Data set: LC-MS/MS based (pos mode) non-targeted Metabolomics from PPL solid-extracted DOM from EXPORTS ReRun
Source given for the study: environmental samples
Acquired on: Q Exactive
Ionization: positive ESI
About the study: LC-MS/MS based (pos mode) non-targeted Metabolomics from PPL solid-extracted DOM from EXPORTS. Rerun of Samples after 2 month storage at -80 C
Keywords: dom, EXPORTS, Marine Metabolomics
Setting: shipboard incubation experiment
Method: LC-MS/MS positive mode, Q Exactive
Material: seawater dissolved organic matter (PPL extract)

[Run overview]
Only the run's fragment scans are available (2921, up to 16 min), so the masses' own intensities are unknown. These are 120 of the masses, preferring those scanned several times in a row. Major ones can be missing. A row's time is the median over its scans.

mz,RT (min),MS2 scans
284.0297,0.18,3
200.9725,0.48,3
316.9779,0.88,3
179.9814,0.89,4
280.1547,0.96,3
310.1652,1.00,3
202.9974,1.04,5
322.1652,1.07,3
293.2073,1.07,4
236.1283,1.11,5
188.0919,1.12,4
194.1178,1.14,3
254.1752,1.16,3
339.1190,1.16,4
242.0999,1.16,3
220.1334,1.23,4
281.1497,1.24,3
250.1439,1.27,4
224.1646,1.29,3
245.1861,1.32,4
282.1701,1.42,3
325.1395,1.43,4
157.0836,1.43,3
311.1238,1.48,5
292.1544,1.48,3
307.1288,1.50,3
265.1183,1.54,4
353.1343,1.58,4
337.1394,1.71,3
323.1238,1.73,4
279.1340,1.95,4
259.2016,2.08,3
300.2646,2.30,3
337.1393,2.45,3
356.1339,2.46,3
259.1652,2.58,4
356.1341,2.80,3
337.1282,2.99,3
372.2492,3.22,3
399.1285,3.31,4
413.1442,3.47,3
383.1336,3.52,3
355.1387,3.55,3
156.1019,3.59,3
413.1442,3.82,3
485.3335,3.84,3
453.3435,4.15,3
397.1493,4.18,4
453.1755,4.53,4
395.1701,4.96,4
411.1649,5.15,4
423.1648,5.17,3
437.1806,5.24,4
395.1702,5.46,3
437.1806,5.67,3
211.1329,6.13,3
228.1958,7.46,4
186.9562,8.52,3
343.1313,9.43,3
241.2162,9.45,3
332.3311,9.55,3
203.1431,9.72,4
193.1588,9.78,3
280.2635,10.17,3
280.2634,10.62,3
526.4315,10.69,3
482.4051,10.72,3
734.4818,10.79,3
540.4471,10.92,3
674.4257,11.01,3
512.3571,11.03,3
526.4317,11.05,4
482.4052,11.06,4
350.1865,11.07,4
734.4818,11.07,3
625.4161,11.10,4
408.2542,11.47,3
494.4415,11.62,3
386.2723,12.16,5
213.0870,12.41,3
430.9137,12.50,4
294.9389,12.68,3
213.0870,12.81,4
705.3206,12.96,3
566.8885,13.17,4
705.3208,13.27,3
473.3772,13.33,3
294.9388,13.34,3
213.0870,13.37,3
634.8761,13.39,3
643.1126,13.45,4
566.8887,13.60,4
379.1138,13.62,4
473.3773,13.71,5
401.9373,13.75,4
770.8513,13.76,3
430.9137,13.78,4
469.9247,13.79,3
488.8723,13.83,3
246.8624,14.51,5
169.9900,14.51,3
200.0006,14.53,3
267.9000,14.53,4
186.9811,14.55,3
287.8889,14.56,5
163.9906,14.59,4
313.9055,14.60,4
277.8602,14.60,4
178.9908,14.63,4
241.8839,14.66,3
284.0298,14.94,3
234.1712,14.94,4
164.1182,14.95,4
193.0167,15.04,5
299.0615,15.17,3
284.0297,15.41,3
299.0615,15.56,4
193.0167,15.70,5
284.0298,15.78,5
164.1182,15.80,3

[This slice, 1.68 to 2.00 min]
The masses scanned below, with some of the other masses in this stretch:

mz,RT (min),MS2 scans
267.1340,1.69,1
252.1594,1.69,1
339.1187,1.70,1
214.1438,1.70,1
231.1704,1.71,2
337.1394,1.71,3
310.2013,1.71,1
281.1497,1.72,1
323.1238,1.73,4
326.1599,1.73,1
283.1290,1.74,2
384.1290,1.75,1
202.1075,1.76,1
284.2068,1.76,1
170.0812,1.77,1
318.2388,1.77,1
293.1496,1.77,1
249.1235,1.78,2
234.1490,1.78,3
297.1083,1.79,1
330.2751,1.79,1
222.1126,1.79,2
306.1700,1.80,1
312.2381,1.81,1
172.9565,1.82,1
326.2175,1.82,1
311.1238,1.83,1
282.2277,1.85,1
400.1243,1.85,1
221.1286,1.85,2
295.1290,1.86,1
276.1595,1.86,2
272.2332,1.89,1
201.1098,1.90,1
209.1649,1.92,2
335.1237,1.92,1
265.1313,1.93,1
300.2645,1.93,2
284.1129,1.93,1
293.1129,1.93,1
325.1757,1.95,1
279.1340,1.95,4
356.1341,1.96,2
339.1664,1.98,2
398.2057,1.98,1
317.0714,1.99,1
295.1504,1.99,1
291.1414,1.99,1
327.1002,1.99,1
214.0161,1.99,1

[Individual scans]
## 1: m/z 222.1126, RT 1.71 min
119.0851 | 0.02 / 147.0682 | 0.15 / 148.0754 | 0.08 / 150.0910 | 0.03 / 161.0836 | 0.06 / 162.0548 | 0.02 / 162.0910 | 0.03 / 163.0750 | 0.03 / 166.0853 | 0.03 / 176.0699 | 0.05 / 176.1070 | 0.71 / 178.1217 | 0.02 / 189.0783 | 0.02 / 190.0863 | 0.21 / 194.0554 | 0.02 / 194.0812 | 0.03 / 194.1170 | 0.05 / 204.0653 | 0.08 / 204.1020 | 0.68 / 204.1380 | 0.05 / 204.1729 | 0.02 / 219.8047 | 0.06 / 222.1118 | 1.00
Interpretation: Ion C12H16NO3+, likely [M+H]+ of C12H15NO3; structure open. Estimated probability 0.90.
Fragment ions:
- 147.0682 C9H9NO+•
- 148.0754 C9H10NO+
- 150.0910 C9H12NO+
- 162.0910 C10H12NO+
- 176.1070 C11H14NO+
- 190.0863 C11H12NO2+
- 194.0812 C10H12NO3+
- 204.1020 C12H14NO2+
- 222.1118 C12H16NO3+ precursor

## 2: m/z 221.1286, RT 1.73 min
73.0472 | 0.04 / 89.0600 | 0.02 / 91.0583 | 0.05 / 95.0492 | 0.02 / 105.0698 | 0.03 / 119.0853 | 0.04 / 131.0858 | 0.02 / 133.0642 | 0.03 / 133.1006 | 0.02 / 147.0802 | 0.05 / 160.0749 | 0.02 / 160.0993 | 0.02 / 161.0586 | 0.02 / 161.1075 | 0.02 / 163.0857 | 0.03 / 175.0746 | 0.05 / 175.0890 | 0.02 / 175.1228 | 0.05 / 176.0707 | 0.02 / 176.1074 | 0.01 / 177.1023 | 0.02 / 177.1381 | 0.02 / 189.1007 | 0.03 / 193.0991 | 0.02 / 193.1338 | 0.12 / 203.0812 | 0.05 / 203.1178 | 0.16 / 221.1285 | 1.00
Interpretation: The ion is C12H17N2O2+. Estimated probability 0.98.
Fragment ions:
- 95.0492 C6H7O+
- 105.0698 C8H9+
- 119.0853 C9H11+
- 131.0858 C10H11+
- 133.0642 C9H9O+
- 133.1006 C10H13+
- 147.0802 C10H11O+
- 160.0993 C10H12N2+•
- 161.1075 C10H13N2+
- 175.1228 C11H15N2+
- 176.0707 C10H10NO2+
- 176.1074 C11H14NO+
- 177.1023 C10H13N2O+
- 193.1338 C11H17N2O+
- 203.1178 C12H15N2O+
- 221.1285 C12H17N2O2+ precursor

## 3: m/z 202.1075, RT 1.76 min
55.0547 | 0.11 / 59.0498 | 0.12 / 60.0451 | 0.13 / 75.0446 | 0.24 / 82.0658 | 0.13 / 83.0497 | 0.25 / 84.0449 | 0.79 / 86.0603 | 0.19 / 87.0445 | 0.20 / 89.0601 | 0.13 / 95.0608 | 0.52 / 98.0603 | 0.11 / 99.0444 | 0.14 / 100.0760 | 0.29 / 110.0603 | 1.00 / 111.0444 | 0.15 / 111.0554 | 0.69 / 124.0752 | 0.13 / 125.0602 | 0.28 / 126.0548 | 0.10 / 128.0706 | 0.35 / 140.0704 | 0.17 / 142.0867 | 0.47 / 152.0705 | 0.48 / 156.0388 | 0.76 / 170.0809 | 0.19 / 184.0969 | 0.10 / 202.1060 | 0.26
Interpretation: The ion is C9H16NO4+. Estimated probability 1.00.
Fragment ions:
- 55.0547 C4H7+
- 59.0498 C3H7O+
- 60.0451 C2H6NO+
- 75.0446 C3H7O2+
- 82.0658 C5H8N+
- 83.0497 C5H7O+
- 84.0449 C4H6NO+
- 86.0603 C4H8NO+
- 87.0445 C4H7O2+
- 89.0601 C4H9O2+
- 98.0603 C5H8NO+
- 99.0444 C5H7O2+
- 100.0760 C5H10NO+
- 110.0603 C6H8NO+
- 111.0444 C6H7O2+
- 124.0752 C7H10NO+
- 125.0602 C7H9O2+
- 126.0548 C6H8NO2+
- 128.0706 C6H10NO2+
- 140.0704 C7H10NO2+
- 142.0867 C7H12NO2+
- 152.0705 C8H10NO2+
- 170.0809 C8H12NO3+
- 184.0969 C9H14NO3+
- 202.1060 C9H16NO4+ precursor

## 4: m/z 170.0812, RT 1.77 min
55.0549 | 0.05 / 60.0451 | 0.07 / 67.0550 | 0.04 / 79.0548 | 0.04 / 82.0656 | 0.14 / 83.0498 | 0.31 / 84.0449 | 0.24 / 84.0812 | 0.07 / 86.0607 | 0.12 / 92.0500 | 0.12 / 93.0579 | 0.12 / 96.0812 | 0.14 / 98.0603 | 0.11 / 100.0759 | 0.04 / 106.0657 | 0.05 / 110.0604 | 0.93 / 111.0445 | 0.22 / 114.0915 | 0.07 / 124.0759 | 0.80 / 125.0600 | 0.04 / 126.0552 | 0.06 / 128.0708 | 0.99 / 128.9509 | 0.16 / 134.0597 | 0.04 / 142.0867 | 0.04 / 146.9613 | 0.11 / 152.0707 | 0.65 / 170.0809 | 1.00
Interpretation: The ion is C8H12NO3+. Estimated probability 0.99.
Fragment ions:
- 55.0549 C4H7+
- 60.0451 C2H6NO+
- 67.0550 C5H7+
- 82.0656 C5H8N+
- 83.0498 C5H7O+
- 84.0449 C4H6NO+
- 84.0812 C5H10N+
- 86.0607 C4H8NO+
- 92.0500 C6H6N+
- 93.0579 C6H7N+•
- 96.0812 C6H10N+
- 98.0603 C5H8NO+
- 106.0657 C7H8N+
- 110.0604 C6H8NO+
- 111.0445 C6H7O2+
- 114.0915 C6H12NO+
- 124.0759 C7H10NO+
- 126.0552 C6H8NO2+
- 128.0708 C6H10NO2+
- 142.0867 C7H12NO2+
- 152.0707 C8H10NO2+
- 170.0809 C8H12NO3+ precursor

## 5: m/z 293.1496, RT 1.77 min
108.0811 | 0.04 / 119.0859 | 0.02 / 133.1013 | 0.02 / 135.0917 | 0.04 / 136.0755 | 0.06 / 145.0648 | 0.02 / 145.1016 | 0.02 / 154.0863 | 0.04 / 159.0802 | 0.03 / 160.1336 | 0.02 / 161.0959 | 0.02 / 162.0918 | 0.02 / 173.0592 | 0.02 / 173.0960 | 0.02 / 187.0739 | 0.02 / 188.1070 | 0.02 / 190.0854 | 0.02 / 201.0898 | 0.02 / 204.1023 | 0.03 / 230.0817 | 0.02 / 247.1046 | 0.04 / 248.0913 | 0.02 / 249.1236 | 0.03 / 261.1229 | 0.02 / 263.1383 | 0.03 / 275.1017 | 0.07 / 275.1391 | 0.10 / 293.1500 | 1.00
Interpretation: The ion is C15H21N2O4+. Estimated probability 0.94.
Fragment ions:
- 108.0811 C7H10N+
- 119.0859 C9H11+
- 133.1013 C10H13+
- 135.0917 C8H11N2+
- 136.0755 C8H10NO+
- 145.0648 C10H9O+
- 145.1016 C11H13+
- 154.0863 C8H12NO2+
- 159.0802 C11H11O+
- 161.0959 C11H13O+
- 162.0918 C10H12NO+
- 173.0960 C12H13O+
- 188.1070 C12H14NO+
- 204.1023 C12H14NO2+
- 230.0817 C13H12NO3+
- 249.1236 C13H17N2O3+
- 275.1391 C15H19N2O3+
- 293.1500 C15H21N2O4+ precursor

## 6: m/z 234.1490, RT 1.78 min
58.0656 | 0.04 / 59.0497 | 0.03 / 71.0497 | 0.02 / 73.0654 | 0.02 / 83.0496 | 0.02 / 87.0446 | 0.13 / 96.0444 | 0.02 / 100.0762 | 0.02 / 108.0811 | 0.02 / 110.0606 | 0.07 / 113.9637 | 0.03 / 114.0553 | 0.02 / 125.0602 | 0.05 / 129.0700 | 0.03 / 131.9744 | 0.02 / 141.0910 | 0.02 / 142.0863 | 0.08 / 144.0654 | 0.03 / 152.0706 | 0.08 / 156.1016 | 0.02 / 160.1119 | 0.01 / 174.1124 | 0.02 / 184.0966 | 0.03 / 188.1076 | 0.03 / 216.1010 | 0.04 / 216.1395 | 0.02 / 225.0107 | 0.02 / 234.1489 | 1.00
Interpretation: The ion is C14H20NO2+. Estimated probability 0.94.
Fragment ions:
- 58.0656 C3H8N+
- 59.0497 C3H7O+
- 71.0497 C4H7O+
- 73.0654 C4H9O+
- 83.0496 C5H7O+
- 87.0446 C4H7O2+
- 96.0444 C5H6NO+
- 100.0762 C5H10NO+
- 108.0811 C7H10N+
- 110.0606 C6H8NO+
- 114.0553 C5H8NO2+
- 125.0602 C7H9O2+
- 129.0700 C10H9+
- 141.0910 C8H13O2+
- 142.0863 C7H12NO2+
- 152.0706 C8H10NO2+
- 156.1016 C8H14NO2+
- 160.1119 C11H14N+
- 188.1076 C12H14NO+
- 216.1395 C14H18NO+
- 234.1489 C14H20NO2+ precursor

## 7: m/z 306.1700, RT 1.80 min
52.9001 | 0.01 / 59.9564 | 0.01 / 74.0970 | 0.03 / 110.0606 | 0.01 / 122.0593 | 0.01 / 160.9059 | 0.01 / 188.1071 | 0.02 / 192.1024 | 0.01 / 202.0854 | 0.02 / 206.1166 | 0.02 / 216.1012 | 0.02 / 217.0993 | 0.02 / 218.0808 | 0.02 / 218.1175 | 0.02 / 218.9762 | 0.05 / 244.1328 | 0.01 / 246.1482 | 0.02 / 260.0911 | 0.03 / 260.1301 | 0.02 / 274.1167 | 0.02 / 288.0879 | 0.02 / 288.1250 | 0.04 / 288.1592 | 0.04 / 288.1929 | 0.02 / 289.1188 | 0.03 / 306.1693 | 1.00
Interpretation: Ion formula probably C17H24NO4+.

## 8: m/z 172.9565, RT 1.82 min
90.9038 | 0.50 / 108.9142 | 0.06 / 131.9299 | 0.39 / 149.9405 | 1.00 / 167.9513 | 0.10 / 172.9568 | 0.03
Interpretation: Reads as inorganic or metal-containing ion. Estimated probability 0.80.

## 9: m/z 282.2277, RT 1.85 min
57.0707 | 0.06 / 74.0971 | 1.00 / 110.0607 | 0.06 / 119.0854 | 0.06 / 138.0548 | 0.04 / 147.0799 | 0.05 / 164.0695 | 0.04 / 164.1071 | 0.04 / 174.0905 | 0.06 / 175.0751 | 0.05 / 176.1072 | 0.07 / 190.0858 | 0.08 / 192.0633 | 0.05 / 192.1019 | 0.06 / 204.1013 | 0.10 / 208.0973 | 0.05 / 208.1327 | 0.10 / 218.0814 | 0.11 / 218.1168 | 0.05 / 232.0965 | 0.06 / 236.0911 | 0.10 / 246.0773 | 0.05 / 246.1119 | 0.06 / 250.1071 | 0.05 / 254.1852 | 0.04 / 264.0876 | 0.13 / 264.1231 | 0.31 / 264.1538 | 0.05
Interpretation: Fragments with one fitting formula: 74.0971 C4H12N+. Formula: undetermined. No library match.

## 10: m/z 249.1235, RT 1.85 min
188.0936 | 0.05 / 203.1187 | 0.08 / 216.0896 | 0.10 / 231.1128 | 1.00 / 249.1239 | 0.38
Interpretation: The ion is C13H17N2O3+. Estimated probability 1.00.
Fragment ions:
- 203.1187 C12H15N2O+
- 231.1128 C13H15N2O2+
- 249.1239 C13H17N2O3+ precursor

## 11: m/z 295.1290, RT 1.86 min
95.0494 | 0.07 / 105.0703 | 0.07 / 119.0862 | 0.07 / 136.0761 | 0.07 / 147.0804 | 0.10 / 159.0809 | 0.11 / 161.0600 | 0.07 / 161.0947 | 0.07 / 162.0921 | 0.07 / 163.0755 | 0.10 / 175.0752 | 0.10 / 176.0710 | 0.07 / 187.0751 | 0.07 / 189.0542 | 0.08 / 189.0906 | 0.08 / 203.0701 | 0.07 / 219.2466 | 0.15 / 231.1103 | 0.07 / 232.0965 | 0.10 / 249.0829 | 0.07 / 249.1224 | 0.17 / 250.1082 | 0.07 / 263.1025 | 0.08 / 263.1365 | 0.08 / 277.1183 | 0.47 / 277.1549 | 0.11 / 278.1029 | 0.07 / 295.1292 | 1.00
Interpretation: Ion C14H19N2O5+, likely [M+H]+ of C14H18N2O5; structure open. Estimated probability 0.87.
Fragment ions:
- 95.0494 C6H7O+
- 105.0703 C8H9+
- 119.0862 C9H11+
- 136.0761 C8H10NO+
- 147.0804 C10H11O+
- 159.0809 C11H11O+
- 161.0600 C10H9O2+
- 162.0921 C10H12NO+
- 163.0755 C10H11O2+
- 175.0752 C11H11O2+
- 176.0710 C10H10NO2+
- 187.0751 C12H11O2+
- 189.0542 C11H9O3+
- 189.0906 C12H13O2+
- 203.0701 C12H11O3+
- 232.0965 C13H14NO3+
- 250.1082 C13H16NO4+
- 263.1025 C13H15N2O4+
- 277.1183 C14H17N2O4+
- 278.1029 C14H16NO5+
- 295.1292 C14H19N2O5+ precursor

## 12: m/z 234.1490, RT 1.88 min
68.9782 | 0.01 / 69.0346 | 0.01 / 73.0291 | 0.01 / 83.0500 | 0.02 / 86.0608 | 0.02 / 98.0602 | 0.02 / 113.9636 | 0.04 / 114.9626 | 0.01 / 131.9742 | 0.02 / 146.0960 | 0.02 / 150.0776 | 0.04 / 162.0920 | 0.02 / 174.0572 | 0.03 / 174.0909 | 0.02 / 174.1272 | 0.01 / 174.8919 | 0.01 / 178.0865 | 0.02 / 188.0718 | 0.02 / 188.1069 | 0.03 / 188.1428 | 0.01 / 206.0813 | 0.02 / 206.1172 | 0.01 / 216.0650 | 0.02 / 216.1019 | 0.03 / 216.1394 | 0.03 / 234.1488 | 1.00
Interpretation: Ion formula probably C14H20NO2+.

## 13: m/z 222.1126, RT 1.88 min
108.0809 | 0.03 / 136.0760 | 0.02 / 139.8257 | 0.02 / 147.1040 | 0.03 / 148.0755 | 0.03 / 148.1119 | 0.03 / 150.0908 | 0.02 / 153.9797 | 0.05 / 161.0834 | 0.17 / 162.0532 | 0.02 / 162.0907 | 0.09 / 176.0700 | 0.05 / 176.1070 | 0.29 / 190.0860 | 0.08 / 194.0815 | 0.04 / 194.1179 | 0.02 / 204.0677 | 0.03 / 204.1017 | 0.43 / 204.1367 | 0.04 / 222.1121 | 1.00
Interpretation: Ion C12H16NO3+, likely [M+H]+ of C12H15NO3; structure open. Estimated probability 0.89.
Fragment ions:
- 108.0809 C7H10N+
- 136.0760 C8H10NO+
- 148.0755 C9H10NO+
- 148.1119 C10H14N+
- 150.0908 C9H12NO+
- 161.0834 C10H11NO+•
- 176.1070 C11H14NO+
- 190.0860 C11H12NO2+
- 194.0815 C10H12NO3+
- 194.1179 C11H16NO2+
- 204.1017 C12H14NO2+
- 222.1121 C12H16NO3+ precursor

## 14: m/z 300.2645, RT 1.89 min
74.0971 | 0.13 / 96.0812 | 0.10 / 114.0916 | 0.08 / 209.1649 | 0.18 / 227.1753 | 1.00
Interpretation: Ion formula probably C16H34N3O2+. Estimated probability 0.67.
Fragment ions:
- 74.0971 C4H12N+
- 96.0812 C6H10N+
- 114.0916 C6H12NO+
- 227.1753 C12H23N2O2+

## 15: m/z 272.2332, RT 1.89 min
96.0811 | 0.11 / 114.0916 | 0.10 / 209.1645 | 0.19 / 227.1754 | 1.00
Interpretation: Neutral losses: C2H7N to 227.1754. Formula candidates: C14H30N3O2+, score 0.55. If right, neutral C14H29N3O2, [M+H]+. If C14H30N3O2+: fragment formulas: 227.1754 C12H23N2O2+, 209.1645 C12H21N2O+, 114.0916 C6H12NO+, 96.0811 C6H10N+. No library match.

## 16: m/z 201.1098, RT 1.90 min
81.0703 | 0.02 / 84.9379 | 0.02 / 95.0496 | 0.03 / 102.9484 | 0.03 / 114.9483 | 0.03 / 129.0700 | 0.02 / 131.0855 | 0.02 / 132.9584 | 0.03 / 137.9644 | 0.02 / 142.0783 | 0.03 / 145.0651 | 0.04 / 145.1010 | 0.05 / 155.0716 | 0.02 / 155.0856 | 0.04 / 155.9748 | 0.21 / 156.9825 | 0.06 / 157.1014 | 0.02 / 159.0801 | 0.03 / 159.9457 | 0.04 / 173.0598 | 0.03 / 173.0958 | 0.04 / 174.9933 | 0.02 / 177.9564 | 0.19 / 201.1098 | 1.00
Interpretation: Formula: undetermined. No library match.

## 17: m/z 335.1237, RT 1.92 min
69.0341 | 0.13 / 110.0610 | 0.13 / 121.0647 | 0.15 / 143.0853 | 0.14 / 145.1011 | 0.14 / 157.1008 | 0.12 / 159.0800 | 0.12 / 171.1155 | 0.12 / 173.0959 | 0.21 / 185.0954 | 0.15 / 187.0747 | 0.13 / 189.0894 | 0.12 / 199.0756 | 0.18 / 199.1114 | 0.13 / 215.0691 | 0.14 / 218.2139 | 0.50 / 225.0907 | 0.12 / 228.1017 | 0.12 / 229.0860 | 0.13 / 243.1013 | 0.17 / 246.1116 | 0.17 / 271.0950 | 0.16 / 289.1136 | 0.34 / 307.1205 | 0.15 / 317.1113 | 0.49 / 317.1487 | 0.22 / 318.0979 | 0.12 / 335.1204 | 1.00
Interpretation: Neutral losses: NH3 to 318.0979. Fragments with one fitting formula: 121.0647 C8H9O+, 69.0341 C4H5O+. Formula: undetermined. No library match.

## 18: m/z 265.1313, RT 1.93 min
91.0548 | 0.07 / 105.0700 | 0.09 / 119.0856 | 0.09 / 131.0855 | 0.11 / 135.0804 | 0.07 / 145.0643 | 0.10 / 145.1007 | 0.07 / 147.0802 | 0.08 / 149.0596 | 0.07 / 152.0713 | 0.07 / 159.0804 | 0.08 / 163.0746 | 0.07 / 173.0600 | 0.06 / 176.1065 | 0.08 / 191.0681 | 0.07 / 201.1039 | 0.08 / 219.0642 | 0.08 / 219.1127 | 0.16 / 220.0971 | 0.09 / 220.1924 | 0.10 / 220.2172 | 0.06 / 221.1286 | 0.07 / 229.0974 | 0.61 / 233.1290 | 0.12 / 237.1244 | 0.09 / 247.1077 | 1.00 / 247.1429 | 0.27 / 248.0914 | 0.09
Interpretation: Fragments with one fitting formula: 152.0713 C8H10NO2+, 135.0804 C9H11O+, 131.0855 C10H11+, 119.0856 C9H11+, 105.0700 C8H9+, 91.0548 C7H7+. Formula: undetermined. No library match.

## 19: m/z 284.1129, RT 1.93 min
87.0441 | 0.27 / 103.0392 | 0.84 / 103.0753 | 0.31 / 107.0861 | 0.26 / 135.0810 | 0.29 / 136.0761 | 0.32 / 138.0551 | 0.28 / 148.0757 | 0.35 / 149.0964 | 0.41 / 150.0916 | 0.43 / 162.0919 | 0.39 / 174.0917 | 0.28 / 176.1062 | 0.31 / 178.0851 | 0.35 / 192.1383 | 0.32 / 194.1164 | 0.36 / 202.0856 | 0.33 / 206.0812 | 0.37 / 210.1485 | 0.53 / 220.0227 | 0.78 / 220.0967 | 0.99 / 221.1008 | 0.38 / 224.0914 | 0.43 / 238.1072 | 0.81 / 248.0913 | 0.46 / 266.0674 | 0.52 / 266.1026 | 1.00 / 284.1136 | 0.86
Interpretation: Ion C13H18NO6+, likely [M+H]+ of C13H17NO6; structure open. Estimated probability 0.95.
Structure candidates for C13H17NO6 [M+H]+, most likely first:
- 0.42 COc1ncc(C)cc1CCC(O)(CC(=O)O)C(=O)O
- 0.10 CC1(C)CC(=O)C(=CNC(CC(=O)O)C(=O)O)C(=O)C1
- 0.04 COC(=O)C1=CN(CC(=O)O)C(O)C2C(CO)=CCC12
- 0.03 O=C(O)CC12OC3C=CCCOC3C1CNC2C(=O)O
- 0.41 other
Fragment ions:
- 87.0441 C4H7O2+
- 103.0392 C4H7O3+
- 103.0753 C5H11O2+
- 107.0861 C8H11+
- 135.0810 C9H11O+
- 136.0761 C8H10NO+
- 138.0551 C7H8NO2+
- 148.0757 C9H10NO+
- 149.0964 C10H13O+
- 150.0916 C9H12NO+
- 162.0919 C10H12NO+
- 174.0917 C11H12NO+
- 206.0812 C11H12NO3+
- 220.0967 C12H14NO3+
- 224.0914 C11H14NO4+
- 238.1072 C12H16NO4+
- 266.1026 C13H16NO5+
- 284.1136 C13H18NO6+ precursor

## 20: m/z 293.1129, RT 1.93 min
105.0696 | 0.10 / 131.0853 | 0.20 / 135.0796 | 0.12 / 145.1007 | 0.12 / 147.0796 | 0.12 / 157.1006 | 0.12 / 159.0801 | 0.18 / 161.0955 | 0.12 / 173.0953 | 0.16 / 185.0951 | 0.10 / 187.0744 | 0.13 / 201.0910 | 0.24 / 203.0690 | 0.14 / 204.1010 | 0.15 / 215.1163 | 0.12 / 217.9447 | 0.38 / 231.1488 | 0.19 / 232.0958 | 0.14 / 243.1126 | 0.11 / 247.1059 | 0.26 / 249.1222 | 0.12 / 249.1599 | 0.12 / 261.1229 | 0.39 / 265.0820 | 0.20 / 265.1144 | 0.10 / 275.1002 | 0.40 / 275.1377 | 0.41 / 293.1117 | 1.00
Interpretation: Ion formula probably C14H17N2O5+. This ion alone may not settle the call.

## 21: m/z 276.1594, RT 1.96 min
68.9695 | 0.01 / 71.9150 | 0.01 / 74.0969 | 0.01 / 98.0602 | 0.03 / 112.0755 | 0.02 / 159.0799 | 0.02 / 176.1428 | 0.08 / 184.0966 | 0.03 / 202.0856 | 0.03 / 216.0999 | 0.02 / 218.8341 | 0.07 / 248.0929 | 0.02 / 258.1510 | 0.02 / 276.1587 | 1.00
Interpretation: The ion is C16H22NO3+. This scan alone may not settle the call.

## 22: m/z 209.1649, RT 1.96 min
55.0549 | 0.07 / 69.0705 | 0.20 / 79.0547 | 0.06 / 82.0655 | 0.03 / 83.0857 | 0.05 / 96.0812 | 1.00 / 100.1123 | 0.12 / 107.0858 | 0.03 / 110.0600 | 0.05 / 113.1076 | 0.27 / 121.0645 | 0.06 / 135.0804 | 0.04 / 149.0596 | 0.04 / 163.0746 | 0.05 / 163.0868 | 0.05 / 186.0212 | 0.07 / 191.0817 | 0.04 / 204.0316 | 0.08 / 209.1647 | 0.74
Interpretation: The ion is C12H21N2O+. This scan alone may not settle the call. Estimated probability 0.97.
Fragment ions:
- 55.0549 C4H7+
- 69.0705 C5H9+
- 79.0547 C6H7+
- 83.0857 C6H11+
- 96.0812 C6H10N+
- 100.1123 C6H14N+
- 110.0600 C6H8NO+
- 113.1076 C6H13N2+
- 121.0645 C8H9O+
- 209.1647 C12H21N2O+ precursor

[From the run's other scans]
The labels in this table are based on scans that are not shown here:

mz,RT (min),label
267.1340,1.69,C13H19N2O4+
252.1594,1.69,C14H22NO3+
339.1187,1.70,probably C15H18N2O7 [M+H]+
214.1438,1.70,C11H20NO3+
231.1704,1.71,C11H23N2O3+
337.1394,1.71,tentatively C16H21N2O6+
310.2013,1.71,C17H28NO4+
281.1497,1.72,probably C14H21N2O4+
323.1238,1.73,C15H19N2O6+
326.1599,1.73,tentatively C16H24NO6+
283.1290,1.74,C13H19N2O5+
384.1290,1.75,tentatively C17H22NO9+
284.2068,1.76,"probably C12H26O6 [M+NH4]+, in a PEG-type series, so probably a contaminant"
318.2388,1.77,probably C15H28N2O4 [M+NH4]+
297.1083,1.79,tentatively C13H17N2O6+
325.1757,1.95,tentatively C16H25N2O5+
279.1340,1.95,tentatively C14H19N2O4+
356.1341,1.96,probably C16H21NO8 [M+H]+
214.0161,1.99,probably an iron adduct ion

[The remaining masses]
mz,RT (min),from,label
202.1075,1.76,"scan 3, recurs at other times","C9H16NO4+ (perhaps background, or a peak's tail)"
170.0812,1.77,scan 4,C8H12NO3+
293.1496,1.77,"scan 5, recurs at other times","C15H21N2O4+ (perhaps background, or a peak's tail)"
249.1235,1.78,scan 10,C13H17N2O3+
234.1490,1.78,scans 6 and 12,C14H20NO2+
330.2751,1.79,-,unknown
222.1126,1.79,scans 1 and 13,probably C12H15NO3 [M+H]+
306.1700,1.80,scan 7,tentatively C17H24NO4+
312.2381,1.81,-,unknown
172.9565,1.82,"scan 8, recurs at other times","probably an inorganic or metal-containing ion (perhaps background, or a peak's tail)"
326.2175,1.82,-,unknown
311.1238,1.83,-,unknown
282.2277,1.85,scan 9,unknown
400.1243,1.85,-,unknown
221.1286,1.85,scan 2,C12H17N2O2+
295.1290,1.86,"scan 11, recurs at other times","probably C14H18N2O5 [M+H]+ (perhaps background, or a peak's tail)"
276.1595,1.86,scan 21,probably C16H22NO3+
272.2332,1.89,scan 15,unknown
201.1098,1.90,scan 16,unknown
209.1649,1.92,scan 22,probably C12H21N2O+
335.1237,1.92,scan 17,unknown
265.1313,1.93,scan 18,unknown
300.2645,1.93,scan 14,tentatively C16H34N3O2+
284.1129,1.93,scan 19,probably C13H17NO6 [M+H]+
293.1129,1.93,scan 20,tentatively C14H17N2O5+
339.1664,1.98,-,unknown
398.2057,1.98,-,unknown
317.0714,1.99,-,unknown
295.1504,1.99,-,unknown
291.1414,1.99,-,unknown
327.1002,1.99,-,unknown